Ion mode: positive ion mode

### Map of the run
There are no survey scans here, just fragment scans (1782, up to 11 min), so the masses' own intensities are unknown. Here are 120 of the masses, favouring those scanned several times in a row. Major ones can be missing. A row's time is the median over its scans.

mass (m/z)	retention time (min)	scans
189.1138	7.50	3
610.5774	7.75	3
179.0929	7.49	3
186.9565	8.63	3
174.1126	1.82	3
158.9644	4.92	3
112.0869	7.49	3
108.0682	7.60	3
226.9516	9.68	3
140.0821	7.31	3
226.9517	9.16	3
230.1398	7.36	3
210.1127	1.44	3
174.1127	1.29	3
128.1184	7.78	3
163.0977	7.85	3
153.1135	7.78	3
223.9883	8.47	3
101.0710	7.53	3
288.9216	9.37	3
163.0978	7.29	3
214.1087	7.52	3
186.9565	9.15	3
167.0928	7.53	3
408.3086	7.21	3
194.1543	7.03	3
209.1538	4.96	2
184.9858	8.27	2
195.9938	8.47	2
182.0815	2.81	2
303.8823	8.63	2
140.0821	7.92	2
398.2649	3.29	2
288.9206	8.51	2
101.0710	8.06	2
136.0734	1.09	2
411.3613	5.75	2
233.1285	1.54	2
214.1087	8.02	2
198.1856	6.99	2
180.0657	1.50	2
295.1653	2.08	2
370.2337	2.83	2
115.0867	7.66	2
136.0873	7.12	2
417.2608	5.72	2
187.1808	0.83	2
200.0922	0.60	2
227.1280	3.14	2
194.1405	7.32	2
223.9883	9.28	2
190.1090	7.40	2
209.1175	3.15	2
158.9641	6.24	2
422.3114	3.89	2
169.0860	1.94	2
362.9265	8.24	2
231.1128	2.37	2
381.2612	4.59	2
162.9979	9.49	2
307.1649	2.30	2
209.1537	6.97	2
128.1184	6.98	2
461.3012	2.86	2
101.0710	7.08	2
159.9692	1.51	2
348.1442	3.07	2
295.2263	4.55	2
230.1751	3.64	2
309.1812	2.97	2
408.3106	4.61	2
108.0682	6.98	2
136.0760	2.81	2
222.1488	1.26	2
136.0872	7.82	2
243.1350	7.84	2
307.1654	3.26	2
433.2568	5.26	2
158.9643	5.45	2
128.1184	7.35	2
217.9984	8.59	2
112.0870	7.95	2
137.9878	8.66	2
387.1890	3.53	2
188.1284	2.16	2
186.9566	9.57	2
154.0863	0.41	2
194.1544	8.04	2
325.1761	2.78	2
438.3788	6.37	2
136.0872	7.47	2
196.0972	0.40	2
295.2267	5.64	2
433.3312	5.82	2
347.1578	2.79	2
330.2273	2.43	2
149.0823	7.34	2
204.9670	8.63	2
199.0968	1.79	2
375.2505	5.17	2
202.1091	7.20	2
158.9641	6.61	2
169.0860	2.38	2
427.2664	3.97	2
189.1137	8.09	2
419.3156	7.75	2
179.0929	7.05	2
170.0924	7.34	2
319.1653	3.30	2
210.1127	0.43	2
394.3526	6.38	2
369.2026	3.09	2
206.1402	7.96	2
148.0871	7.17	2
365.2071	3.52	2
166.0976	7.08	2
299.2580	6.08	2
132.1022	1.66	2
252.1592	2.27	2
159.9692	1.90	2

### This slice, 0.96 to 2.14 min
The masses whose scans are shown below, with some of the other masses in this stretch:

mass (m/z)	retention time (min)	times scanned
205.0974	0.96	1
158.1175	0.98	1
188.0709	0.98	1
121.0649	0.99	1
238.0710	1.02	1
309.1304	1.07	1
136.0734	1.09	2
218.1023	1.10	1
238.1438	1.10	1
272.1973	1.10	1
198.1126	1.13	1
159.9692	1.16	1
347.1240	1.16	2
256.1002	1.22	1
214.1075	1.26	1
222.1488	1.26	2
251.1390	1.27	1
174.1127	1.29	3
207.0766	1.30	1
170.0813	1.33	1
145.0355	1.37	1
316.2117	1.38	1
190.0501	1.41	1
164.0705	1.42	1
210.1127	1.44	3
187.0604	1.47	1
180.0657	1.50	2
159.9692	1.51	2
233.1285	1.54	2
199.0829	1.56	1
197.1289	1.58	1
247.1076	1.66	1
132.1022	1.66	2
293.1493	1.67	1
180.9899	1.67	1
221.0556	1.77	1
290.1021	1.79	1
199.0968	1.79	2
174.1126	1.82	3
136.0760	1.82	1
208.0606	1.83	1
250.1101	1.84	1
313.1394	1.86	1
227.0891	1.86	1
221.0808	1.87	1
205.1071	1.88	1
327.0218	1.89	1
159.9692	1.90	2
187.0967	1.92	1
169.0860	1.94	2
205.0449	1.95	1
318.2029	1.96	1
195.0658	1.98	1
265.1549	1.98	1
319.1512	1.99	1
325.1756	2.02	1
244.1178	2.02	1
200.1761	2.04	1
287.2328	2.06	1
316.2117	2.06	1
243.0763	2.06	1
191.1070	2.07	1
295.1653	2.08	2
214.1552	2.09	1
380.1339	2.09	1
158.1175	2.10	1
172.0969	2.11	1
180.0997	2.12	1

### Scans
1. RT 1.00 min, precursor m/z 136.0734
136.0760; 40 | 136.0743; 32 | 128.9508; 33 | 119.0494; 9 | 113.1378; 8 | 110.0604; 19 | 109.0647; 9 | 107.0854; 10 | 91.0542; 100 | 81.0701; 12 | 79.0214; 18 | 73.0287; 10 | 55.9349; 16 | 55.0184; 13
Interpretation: Ion formula C8H10NO+; adduct and structure open. Estimated probability 0.92.
Peaks:
- m/z 55.0184 C3H3O+ (loss of C5H7N)
- m/z 81.0701 C6H9+ (loss of C2HNO)
- m/z 91.0542 C7H7+ (loss of CH3NO)
- m/z 109.0647 C7H9O+ (loss of HCN)
- m/z 110.0604 C6H8NO+ (loss of C2H2)
- m/z 119.0494 C8H7O+ (loss of NH3)
- m/z 136.0743 precursor
- m/z 136.0760 precursor

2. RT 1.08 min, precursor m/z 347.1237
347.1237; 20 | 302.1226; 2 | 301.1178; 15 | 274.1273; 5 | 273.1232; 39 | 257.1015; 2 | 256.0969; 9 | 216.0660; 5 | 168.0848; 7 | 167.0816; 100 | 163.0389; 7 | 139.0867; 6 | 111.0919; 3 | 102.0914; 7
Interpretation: Ion C17H19N2O6+, likely [M+H]+ of C17H18N2O6; structure open. Estimated probability 0.96.
Peaks:
- m/z 102.0914 C5H12NO+
- m/z 139.0867 C7H11N2O+
- m/z 163.0389 C9H7O3+
- m/z 167.0816 C8H11N2O2+
- m/z 216.0660 C12H10NO3+
- m/z 256.0969 C15H14NO3+ (loss of C2H5NO3)
- m/z 273.1232 C15H17N2O3+ (loss of C2H2O3)
- m/z 301.1178 C16H17N2O4+ (loss of CH2O2)
- m/z 347.1237 precursor

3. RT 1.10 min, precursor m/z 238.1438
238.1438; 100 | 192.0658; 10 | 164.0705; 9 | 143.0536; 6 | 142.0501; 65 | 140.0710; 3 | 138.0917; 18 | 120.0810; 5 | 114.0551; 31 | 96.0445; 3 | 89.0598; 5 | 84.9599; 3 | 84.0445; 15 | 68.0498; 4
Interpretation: Ion formula probably C13H20NO3+. Estimated probability 0.87.
Peaks:
- m/z 68.0498 C4H6N+
- m/z 84.0445 C4H6NO+
- m/z 96.0445 C5H6NO+
- m/z 114.0551 C5H8NO2+
- m/z 120.0810 C8H10N+
- m/z 138.0917 C8H12NO+
- m/z 140.0710 C7H10NO2+ (loss of C6H10O)
- m/z 142.0501 C6H8NO3+ (loss of C7H12)
- m/z 164.0705 C9H10NO2+ (loss of C4H10O)
- m/z 238.1438 precursor

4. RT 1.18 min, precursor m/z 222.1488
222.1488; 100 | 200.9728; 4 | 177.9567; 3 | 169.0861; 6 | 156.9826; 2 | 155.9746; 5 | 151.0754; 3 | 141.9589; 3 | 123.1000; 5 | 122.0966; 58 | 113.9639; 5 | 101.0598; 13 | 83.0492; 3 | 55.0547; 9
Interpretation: Ion formula C13H20NO2+; adduct and structure open. Estimated probability 0.99.
Peaks:
- m/z 55.0547 C4H7+
- m/z 83.0492 C5H7O+
- m/z 101.0598 C5H9O2+
- m/z 122.0966 C8H12N+
- m/z 151.0754 C9H11O2+ (loss of C4H9N)
- m/z 222.1488 precursor

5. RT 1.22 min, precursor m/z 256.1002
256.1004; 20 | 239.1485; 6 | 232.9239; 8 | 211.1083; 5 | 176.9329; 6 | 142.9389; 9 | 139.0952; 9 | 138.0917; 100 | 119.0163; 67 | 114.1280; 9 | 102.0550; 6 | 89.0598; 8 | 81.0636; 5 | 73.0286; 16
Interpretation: Candidate ion formulas, none certain: C12H18NO3S+, score 0.77. If right, neutral C12H17NO3S, [M+H]+. Assuming C12H18NO3S+: assigned ions: 138.0917 C8H12NO+, 119.0163 C4H7O2S+, 102.0550 C4H8NO2+, 73.0286 C3H5O2+.

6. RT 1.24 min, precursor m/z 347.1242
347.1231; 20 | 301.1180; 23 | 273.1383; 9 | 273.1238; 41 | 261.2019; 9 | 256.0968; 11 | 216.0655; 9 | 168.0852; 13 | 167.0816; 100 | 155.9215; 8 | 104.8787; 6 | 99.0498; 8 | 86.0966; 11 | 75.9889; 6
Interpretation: Ion C17H19N2O6+, likely [M+H]+ of C17H18N2O6; structure open. Estimated probability 0.93.
Peaks:
- m/z 86.0966 C5H12N+
- m/z 167.0816 C8H11N2O2+
- m/z 216.0655 C12H10NO3+
- m/z 256.0968 C15H14NO3+ (loss of C2H5NO3)
- m/z 273.1238 C15H17N2O3+ (loss of C2H2O3)
- m/z 301.1180 C16H17N2O4+ (loss of CH2O2)
- m/z 347.1231 precursor

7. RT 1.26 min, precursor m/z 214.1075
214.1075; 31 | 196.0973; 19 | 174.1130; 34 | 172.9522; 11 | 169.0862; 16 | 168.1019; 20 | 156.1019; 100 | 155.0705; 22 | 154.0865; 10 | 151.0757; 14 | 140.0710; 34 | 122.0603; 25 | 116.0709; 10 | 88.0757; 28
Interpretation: Ion C10H16NO4+, likely [M+H]+ of C10H15NO4; structure open. Estimated probability 0.84.
Peaks:
- m/z 88.0757 C4H10NO+
- m/z 116.0709 C5H10NO2+ (loss of C5H6O2)
- m/z 122.0603 C7H8NO+ (loss of C3H8O3)
- m/z 140.0710 C7H10NO2+ (loss of C3H6O2)
- m/z 151.0757 C9H11O2+ (loss of CH5NO2)
- m/z 154.0865 C8H12NO2+ (loss of C2H4O2)
- m/z 155.0705 C8H11O3+ (loss of C2H5NO)
- m/z 156.1019 C8H14NO2+ (loss of C2H2O2)
- m/z 168.1019 C9H14NO2+ (loss of CH2O2)
- m/z 169.0862 C9H13O3+ (loss of CH3NO)
- m/z 196.0973 C10H14NO3+ (loss of H2O)
- m/z 214.1075 precursor

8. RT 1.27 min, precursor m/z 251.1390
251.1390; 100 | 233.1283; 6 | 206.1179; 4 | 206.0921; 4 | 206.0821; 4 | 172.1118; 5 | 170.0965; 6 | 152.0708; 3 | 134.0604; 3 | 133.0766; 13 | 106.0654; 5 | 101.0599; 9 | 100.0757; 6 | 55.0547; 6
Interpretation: Ion C13H19N2O3+, likely [M+H]+ of C13H18N2O3; structure open. Estimated probability 0.73.
Peaks:
- m/z 55.0547 C4H7+
- m/z 100.0757 C5H10NO+
- m/z 101.0599 C5H9O2+
- m/z 106.0654 C7H8N+
- m/z 133.0766 C8H9N2+
- m/z 134.0604 C8H8NO+
- m/z 152.0708 C8H10NO2+ (loss of C5H9NO)
- m/z 170.0965 C12H12N+
- m/z 172.1118 C12H14N+ (loss of CH5NO3)
- m/z 206.0821 C11H12NO3+ (loss of C2H7N)
- m/z 206.1179 C12H16NO2+ (loss of CH3NO)
- m/z 233.1283 C13H17N2O2+ (loss of H2O)
- m/z 251.1390 precursor

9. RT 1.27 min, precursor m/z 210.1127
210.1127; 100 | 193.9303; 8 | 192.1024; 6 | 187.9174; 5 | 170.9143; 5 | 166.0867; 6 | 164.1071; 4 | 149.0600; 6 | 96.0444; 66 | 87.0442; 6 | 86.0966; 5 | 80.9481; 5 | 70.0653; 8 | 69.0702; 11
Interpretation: Ion formula C11H16NO3+; adduct and structure open. Estimated probability 0.99.
Peaks:
- m/z 69.0702 C5H9+
- m/z 70.0653 C4H8N+
- m/z 86.0966 C5H12N+
- m/z 87.0442 C4H7O2+
- m/z 96.0444 C5H6NO+
- m/z 149.0600 C9H9O2+ (loss of C2H7NO)
- m/z 164.1071 C10H14NO+ (loss of CH2O2)
- m/z 166.0867 C9H12NO2+ (loss of C2H4O)
- m/z 192.1024 C11H14NO2+ (loss of H2O)
- m/z 210.1127 precursor

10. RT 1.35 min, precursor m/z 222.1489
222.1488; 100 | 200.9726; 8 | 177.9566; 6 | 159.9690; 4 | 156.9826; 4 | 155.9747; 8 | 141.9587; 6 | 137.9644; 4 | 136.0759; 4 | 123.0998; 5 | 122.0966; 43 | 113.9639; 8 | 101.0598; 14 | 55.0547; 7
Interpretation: Ion formula C13H20NO2+; adduct and structure open. Estimated probability 0.98.
Peaks:
- m/z 55.0547 C4H7+
- m/z 101.0598 C5H9O2+
- m/z 122.0966 C8H12N+
- m/z 136.0759 C8H10NO+ (loss of C5H10O)
- m/z 222.1488 precursor

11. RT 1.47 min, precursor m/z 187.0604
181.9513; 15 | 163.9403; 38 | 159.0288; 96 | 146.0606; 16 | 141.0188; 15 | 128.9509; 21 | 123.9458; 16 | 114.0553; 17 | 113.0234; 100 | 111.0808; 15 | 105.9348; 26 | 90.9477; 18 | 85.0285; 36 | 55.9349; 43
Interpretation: Neutral losses: C2H4 to 159.0288, C2H6O to 141.0188. Small ions: 159.0288 C6H7O5+, 141.0188 C6H5O4+, 114.0553 C5H8NO2+, 113.0234 C5H5O3+, 111.0808 C7H11O+, 85.0285 C4H5O2+.

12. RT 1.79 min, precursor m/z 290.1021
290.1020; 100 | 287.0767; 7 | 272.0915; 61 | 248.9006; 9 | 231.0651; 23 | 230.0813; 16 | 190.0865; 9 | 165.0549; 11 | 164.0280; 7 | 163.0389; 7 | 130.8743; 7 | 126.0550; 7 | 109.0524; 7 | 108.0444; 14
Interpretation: Ion formula probably C15H16NO5+. Estimated probability 0.87.
Peaks:
- m/z 108.0444 C6H6NO+
- m/z 109.0524 C6H7NO+•
- m/z 126.0550 C6H8NO2+
- m/z 163.0389 C9H7O3+
- m/z 165.0549 C9H9O3+
- m/z 190.0865 C11H12NO2+
- m/z 230.0813 C13H12NO3+ (loss of C2H4O2)
- m/z 231.0651 C13H11O4+ (loss of C2H5NO)
- m/z 272.0915 C15H14NO4+ (loss of H2O)
- m/z 290.1020 precursor

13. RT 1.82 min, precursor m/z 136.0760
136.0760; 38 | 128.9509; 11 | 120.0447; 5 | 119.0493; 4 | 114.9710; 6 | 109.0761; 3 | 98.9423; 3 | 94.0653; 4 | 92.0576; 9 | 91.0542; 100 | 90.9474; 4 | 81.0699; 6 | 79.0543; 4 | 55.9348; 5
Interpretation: Ion formula C8H10NO+; adduct and structure open. Estimated probability 0.99. Likely class: Benzene and substituted derivatives.
Peaks:
- m/z 81.0699 C6H9+ (loss of C2HNO)
- m/z 91.0542 C7H7+ (loss of CH3NO)
- m/z 120.0447 C7H6NO+ (loss of CH4)
- m/z 136.0760 precursor

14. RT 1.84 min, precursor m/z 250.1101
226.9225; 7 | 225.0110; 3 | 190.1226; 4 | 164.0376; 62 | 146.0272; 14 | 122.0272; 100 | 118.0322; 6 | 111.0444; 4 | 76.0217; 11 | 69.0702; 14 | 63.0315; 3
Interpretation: Ion C10H20NO4S+, likely [M+H]+ of C10H19NO4S; structure open. Estimated probability 0.96. Likely class: Carboxylic acids and derivatives.
Ranked candidates for C10H19NO4S [M+H]+:
- N-acetylfelinine*, CC(=O)NC(CSC(C)(C)CCO)C(=O)O 17%
- CC(=O)NC(CSCCC(C)(C)O)C(=O)O 4%
- other 79%
Peaks:
- m/z 69.0702 C5H9+
- m/z 76.0217 C2H6NS+
- m/z 118.0322 C4H8NOS+
- m/z 122.0272 C3H8NO2S+
- m/z 146.0272 C5H8NO2S+
- m/z 164.0376 C5H10NO3S+ (loss of C5H10O)

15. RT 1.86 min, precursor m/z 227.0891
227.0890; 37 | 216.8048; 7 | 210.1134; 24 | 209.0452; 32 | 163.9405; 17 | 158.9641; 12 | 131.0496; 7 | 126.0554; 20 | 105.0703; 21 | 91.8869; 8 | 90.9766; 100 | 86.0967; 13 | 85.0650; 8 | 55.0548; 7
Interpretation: Small ions: 85.0650 C5H9O+.

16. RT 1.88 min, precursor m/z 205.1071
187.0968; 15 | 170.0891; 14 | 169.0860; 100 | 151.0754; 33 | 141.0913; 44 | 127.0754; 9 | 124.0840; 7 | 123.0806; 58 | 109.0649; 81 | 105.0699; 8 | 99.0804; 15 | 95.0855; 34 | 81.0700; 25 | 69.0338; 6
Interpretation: Ion C9H17O5+, likely [M+H]+ of C9H16O5; structure open. Estimated probability 0.99.
Peaks:
- m/z 69.0338 C4H5O+
- m/z 81.0700 C6H9+
- m/z 95.0855 C7H11+
- m/z 99.0804 C6H11O+
- m/z 105.0699 C8H9+
- m/z 109.0649 C7H9O+
- m/z 123.0806 C8H11O+
- m/z 127.0754 C7H11O2+ (loss of C2H6O3)
- m/z 141.0913 C8H13O2+ (loss of CH2O2 + H2O)
- m/z 151.0754 C9H11O2+ (loss of 3 H2O)
- m/z 169.0860 C9H13O3+ (loss of 2 H2O)
- m/z 187.0968 C9H15O4+ (loss of H2O)

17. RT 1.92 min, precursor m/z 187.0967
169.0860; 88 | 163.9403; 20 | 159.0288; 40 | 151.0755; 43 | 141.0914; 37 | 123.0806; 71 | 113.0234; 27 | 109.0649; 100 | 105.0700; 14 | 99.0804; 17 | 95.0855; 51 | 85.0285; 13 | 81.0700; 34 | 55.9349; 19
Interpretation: Appears at about the same time as scan 16, and the two masses fit one molecule, C9H16O5, as [M+H]+ there and [M+H-H2O]+ here. So this ion is probably C9H15O4+.
Peaks:
- m/z 81.0700 C6H9+
- m/z 85.0285 C4H5O2+
- m/z 95.0855 C7H11+ (loss of C2H4O4)
- m/z 99.0804 C6H11O+ (loss of C3H4O3)
- m/z 105.0700 C8H9+
- m/z 109.0649 C7H9O+ (loss of C2H6O3)
- m/z 113.0234 C5H5O3+ (loss of C4H10O)
- m/z 123.0806 C8H11O+ (loss of CH2O2 + H2O)
- m/z 141.0914 C8H13O2+ (loss of CH2O2)
- m/z 151.0755 C9H11O2+ (loss of 2 H2O)
- m/z 169.0860 C9H13O3+ (loss of H2O)

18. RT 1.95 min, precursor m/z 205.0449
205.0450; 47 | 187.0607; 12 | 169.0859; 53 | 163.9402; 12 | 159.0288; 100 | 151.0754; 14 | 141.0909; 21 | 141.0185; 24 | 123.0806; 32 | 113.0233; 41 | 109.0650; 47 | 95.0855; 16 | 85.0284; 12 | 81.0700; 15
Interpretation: Small ions: 159.0288 C6H7O5+.

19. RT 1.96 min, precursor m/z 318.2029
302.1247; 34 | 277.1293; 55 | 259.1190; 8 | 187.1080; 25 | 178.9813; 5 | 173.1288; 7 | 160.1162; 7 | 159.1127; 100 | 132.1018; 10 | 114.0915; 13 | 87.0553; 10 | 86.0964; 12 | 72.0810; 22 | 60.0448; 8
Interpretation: Ion C14H28N3O5+, likely [M+H]+ of C14H27N3O5; structure open. Estimated probability 0.95. Likely class: Carboxylic acids and derivatives.
Ranked candidates for C14H27N3O5 [M+H]+:
- Ser-Val-Leu, CC(C)CC(NC(=O)C(NC(=O)C(N)CO)C(C)C)C(=O)O 6%
- Ser-Val-Ile, CCC(C)C(NC(=O)C(NC(=O)C(N)CO)C(C)C)C(=O)O 6%
- other 88%
Peaks:
- m/z 60.0448 C2H6NO+
- m/z 72.0810 C4H10N+
- m/z 86.0964 C5H12N+
- m/z 87.0553 C3H7N2O+
- m/z 114.0915 C6H12NO+
- m/z 132.1018 C6H14NO2+
- m/z 159.1127 C7H15N2O2+
- m/z 173.1288 C8H17N2O2+
- m/z 187.1080 C8H15N2O3+

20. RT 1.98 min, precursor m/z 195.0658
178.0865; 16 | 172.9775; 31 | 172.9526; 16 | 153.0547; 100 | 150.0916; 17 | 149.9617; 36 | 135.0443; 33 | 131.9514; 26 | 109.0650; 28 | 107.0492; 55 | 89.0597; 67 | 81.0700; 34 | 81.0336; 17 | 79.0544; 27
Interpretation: Ion formula C10H11O4+; adduct and structure open. May be an in-source fragment. Estimated probability 0.94.
Peaks:
- m/z 79.0544 C6H7+
- m/z 81.0336 C5H5O+
- m/z 81.0700 C6H9+
- m/z 107.0492 C7H7O+ (loss of C3H4O3)
- m/z 109.0650 C7H9O+ (loss of C3H2O3)
- m/z 135.0443 C8H7O2+ (loss of C2H4O2)
- m/z 153.0547 C8H9O3+ (loss of C2H2O)

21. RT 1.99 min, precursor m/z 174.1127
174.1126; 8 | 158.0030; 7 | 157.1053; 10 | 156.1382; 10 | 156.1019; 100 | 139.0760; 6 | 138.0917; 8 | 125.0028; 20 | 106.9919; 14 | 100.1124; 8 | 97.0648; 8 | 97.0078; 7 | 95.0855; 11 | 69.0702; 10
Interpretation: Ion C8H16NO3+, likely [M+H]+ of C8H15NO3; structure open. Estimated probability 0.79.
Ranked candidates for C8H15NO3 [M+H]+:
- 8-amino-3-oxooctanoic acid, NCCCCCC(=O)CC(=O)O 10%
- other 90%
Peaks:
- m/z 69.0702 C5H9+
- m/z 95.0855 C7H11+ (loss of CH5NO3)
- m/z 97.0648 C6H9O+ (loss of C2H7NO2)
- m/z 100.1124 C6H14N+ (loss of C2H2O3)
- m/z 138.0917 C8H12NO+ (loss of 2 H2O)
- m/z 139.0760 C8H11O2+ (loss of H2O + NH3)
- m/z 156.1019 C8H14NO2+ (loss of H2O)
- m/z 174.1126 precursor

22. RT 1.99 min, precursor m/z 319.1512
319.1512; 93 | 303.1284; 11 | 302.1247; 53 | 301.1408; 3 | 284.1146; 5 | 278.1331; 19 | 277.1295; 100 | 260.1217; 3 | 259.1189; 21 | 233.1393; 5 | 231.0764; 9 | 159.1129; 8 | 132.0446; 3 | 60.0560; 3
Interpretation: Ion formula probably C14H19N6O3+. Estimated probability 0.77.
Peaks:
- m/z 159.1129 C7H15N2O2+
- m/z 231.0764 C12H11N2O3+ (loss of C2H8N4)
- m/z 233.1393 C12H17N4O+ (loss of C2H2N2O2)
- m/z 259.1189 C13H15N4O2+ (loss of CH4N2O)
- m/z 277.1295 C13H17N4O3+ (loss of CH2N2)
- m/z 284.1146 C14H14N5O2+ (loss of H2O + NH3)
- m/z 302.1247 C14H16N5O3+ (loss of NH3)
- m/z 319.1512 precursor

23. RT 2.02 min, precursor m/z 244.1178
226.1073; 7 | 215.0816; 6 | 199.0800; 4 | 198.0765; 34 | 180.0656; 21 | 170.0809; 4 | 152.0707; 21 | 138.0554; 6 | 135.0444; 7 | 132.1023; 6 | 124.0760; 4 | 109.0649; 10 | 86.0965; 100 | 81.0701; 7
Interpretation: Ion C11H18NO5+, likely [M+H]+ of C11H17NO5; structure open. Estimated probability 0.74.
Peaks:
- m/z 81.0701 C6H9+
- m/z 86.0965 C5H12N+
- m/z 109.0649 C7H9O+
- m/z 124.0760 C7H10NO+
- m/z 132.1023 C6H14NO2+
- m/z 135.0444 C8H7O2+
- m/z 138.0554 C7H8NO2+
- m/z 152.0707 C8H10NO2+ (loss of C3H8O3)
- m/z 170.0809 C8H12NO3+ (loss of C3H6O2)
- m/z 180.0656 C9H10NO3+
- m/z 198.0765 C9H12NO4+ (loss of C2H6O)
- m/z 226.1073 C11H16NO4+ (loss of H2O)

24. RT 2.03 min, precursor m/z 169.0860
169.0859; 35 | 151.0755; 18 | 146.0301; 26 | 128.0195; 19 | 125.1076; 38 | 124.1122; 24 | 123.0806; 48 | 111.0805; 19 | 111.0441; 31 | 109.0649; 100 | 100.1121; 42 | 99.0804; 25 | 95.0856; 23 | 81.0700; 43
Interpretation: Appears at about the same time as scan 16, and the two masses fit one molecule, C9H16O5, as [M+H]+ there and [M+H-2H2O]+ here. The ion is then C9H13O3+.
Ranked candidates for C9H12O3 [M+H]+:
- 3-methyl-2-(3-oxobutyl)-2H-furan-5-one, CC(=O)CCC1OC(=O)C=C1C 8%
- CC(=O)CCC1=C(C)COC1=O (in silico) 4%
- other 88%
Peaks:
- m/z 81.0700 C6H9+ (loss of C3H4O3)
- m/z 95.0856 C7H11+ (loss of C2H2O3)
- m/z 99.0804 C6H11O+ (loss of C3H2O2)
- m/z 109.0649 C7H9O+ (loss of C2H4O2)
- m/z 111.0441 C6H7O2+ (loss of C3H6O)
- m/z 111.0805 C7H11O+ (loss of C2H2O2)
- m/z 123.0806 C8H11O+ (loss of CH2O2)
- m/z 151.0755 C9H11O2+ (loss of H2O)
- m/z 169.0859 precursor

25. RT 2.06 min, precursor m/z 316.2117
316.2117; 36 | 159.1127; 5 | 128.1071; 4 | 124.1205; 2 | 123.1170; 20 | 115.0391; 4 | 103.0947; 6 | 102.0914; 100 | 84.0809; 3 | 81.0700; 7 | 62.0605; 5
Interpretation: Ion C16H30NO5+, likely [M+H]+ of C16H29NO5; structure open. Estimated probability 0.91. Likely class: Fatty Acyls.
Ranked candidates for C16H29NO5 [M+H]+:
- COC(=O)CCC(=O)OCCN1C(C)(C)CC(O)CC1(C)C 11%
- CC1(C)CC(OC(=O)CCCC(=O)O)CC(C)(C)N1CCO (in silico) 3%
- COC(=O)CCC(=O)OC1CC(C)(C)N(CCO)C(C)(C)C1 (in silico) 3%
- other 83%
Peaks:
- m/z 62.0605 C2H8NO+
- m/z 81.0700 C6H9+
- m/z 102.0914 C5H12NO+
- m/z 115.0391 C5H7O3+
- m/z 123.1170 C9H15+
- m/z 128.1071 C7H14NO+
- m/z 316.2117 precursor

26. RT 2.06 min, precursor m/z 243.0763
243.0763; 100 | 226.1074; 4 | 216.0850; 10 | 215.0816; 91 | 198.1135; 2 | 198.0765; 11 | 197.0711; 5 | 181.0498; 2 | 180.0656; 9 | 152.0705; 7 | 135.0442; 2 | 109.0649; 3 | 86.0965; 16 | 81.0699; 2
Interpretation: Ion C13H11N2O3+, likely [M+H]+ of C13H10N2O3; structure open. Estimated probability 0.94.
Peaks:
- m/z 197.0711 C12H9N2O+ (loss of CH2O2)
- m/z 215.0816 C12H11N2O2+ (loss of CO)
- m/z 243.0763 precursor

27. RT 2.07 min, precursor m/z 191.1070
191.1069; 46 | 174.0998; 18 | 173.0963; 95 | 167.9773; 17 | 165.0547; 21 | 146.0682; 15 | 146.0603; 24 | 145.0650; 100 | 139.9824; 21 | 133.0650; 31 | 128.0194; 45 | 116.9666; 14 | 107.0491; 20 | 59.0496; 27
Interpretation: Ion formula C12H15O2+; adduct and structure open. Estimated probability 0.98.
Peaks:
- m/z 59.0496 C3H7O+
- m/z 107.0491 C7H7O+ (loss of C5H8O)
- m/z 133.0650 C9H9O+ (loss of C3H6O)
- m/z 145.0650 C10H9O+ (loss of C2H6O)
- m/z 173.0963 C12H13O+ (loss of H2O)
- m/z 191.1069 precursor

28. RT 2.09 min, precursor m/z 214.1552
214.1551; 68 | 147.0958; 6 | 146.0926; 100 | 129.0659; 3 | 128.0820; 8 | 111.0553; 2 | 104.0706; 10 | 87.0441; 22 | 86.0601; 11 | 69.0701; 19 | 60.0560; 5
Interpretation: Ion C10H20N3O2+, likely [M+H]+ of C10H19N3O2; structure open. Estimated probability 0.99.
Ranked candidates for C10H19N3O2 [M+H]+:
- CC(C)=CCNC(N)=NCCCC(=O)O 21%
- N-(3-carboxypropyl)-N-(3-methyl-2-butenyl) guanidine, CC(C)=CCN(CCCC(=O)O)C(=N)N 10%
- CC(C)=CCOC(=O)CCCN=C(N)N (in silico) 6%
- other 63%
Peaks:
- m/z 69.0701 C5H9+
- m/z 86.0601 C4H8NO+
- m/z 87.0441 C4H7O2+
- m/z 104.0706 C4H10NO2+
- m/z 128.0820 C5H10N3O+ (loss of C5H10O)
- m/z 146.0926 C5H12N3O2+ (loss of C5H8)
- m/z 214.1551 precursor

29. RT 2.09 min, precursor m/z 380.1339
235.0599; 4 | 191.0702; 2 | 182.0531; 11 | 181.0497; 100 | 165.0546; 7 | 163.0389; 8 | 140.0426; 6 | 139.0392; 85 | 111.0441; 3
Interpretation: Ion C18H22NO8+, likely [M+NH4]+ of C18H18O8; structure open. Estimated probability 0.99.
Peaks:
- m/z 139.0392 C7H7O3+
- m/z 163.0389 C9H7O3+
- m/z 165.0546 C9H9O3+
- m/z 181.0497 C9H9O4+

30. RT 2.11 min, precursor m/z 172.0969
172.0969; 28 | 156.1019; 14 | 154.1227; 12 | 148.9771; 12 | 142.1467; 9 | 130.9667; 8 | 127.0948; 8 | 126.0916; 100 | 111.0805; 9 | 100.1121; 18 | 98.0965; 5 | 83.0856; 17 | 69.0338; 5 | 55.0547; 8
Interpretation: Ion C8H14NO3+, likely [M+H]+ of C8H13NO3; structure open. Estimated probability 0.93. Likely class: Carboxylic acids and derivatives.
Peaks:
- m/z 55.0547 C4H7+
- m/z 69.0338 C4H5O+
- m/z 83.0856 C6H11+ (loss of C2H3NO3)
- m/z 98.0965 C6H12N+ (loss of C2H2O3)
- m/z 100.1121 C6H14N+ (loss of C2O3)
- m/z 111.0805 C7H11O+ (loss of CH3NO2)
- m/z 126.0916 C7H12NO+ (loss of CH2O2)
- m/z 172.0969 precursor

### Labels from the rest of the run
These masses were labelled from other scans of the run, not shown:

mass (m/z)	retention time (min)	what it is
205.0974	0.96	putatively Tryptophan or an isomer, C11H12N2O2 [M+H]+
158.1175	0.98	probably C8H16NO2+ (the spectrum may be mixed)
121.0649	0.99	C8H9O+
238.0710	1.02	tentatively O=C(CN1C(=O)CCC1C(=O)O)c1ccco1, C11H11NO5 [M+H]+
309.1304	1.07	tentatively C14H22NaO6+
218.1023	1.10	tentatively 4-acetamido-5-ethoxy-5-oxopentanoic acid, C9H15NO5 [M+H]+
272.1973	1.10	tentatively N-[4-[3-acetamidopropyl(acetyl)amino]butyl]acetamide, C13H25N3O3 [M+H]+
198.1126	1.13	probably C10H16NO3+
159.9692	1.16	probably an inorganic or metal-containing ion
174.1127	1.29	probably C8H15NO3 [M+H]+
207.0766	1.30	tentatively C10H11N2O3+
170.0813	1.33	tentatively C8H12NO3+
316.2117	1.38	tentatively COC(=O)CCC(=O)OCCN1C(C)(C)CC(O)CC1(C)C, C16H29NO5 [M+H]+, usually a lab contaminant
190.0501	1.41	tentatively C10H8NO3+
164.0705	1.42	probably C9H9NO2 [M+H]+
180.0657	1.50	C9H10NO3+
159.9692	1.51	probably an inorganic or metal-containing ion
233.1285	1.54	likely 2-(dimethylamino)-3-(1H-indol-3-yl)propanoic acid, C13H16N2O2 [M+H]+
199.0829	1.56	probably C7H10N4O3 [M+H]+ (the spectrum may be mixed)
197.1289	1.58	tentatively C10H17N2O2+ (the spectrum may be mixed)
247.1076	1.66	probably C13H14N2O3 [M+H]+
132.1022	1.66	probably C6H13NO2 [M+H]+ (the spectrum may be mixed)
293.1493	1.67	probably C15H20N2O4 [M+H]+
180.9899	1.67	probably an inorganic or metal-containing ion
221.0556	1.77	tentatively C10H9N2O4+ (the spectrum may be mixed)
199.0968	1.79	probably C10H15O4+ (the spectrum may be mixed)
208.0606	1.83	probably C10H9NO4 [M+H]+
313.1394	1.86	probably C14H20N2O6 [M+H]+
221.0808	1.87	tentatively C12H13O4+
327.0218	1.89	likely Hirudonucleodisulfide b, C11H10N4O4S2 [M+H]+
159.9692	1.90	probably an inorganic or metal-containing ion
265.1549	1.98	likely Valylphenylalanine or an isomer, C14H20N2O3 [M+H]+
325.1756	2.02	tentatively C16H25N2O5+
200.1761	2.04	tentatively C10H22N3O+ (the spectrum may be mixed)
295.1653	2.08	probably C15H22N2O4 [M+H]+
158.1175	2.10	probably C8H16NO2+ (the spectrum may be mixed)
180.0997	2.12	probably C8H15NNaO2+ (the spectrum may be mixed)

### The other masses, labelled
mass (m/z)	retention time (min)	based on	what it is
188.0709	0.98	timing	probably [M+H-NH3]+ of the molecule that gives 205.0974 (putatively Tryptophan or an isomer)
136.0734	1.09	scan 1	C8H10NO+
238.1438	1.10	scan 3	tentatively C13H20NO3+
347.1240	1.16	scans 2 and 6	probably C17H18N2O6 [M+H]+
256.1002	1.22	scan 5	unknown
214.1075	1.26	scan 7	probably C10H15NO4 [M+H]+
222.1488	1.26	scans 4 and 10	C13H20NO2+
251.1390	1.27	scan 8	probably C13H18N2O3 [M+H]+
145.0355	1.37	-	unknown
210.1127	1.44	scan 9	C11H16NO3+
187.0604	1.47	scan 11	unknown
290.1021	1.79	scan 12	tentatively C15H16NO5+
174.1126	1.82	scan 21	probably C8H15NO3 [M+H]+
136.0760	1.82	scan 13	C8H10NO+
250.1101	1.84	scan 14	probably C10H19NO4S [M+H]+
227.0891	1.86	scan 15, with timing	probably [M+Na]+ of the molecule that gives 205.1071 (C9H16O5)
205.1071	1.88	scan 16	probably C9H16O5 [M+H]+
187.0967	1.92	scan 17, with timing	probably [M+H-H2O]+ of the molecule that gives 205.1071 (C9H16O5)
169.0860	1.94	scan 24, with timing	probably [M+H-2H2O]+ of the molecule that gives 205.1071 (C9H16O5)
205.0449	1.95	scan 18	unknown
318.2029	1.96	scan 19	probably C14H27N3O5 [M+H]+
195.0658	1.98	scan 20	probably C10H11O4+
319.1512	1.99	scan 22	tentatively C14H19N6O3+
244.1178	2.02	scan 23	probably C11H17NO5 [M+H]+
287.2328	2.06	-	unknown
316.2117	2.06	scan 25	probably C16H29NO5 [M+H]+
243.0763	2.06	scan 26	probably C13H10N2O3 [M+H]+
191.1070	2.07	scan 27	C12H15O2+
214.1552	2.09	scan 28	probably C10H19N3O2 [M+H]+
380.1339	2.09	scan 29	probably C18H18O8 [M+NH4]+
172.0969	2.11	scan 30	probably C8H13NO3 [M+H]+

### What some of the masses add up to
- At 0.96 min, 2 masses probably come from one molecule, putatively Tryptophan or an isomer (C11H12N2O2): 205.0974 [M+H]+ and 188.0709 [M+H-NH3]+.
- At 1.88 min, 4 masses probably come from one molecule, C9H16O5: 205.1071 [M+H]+, 227.0891 [M+Na]+, 187.0967 [M+H-H2O]+ and 169.0860 [M+H-2H2O]+.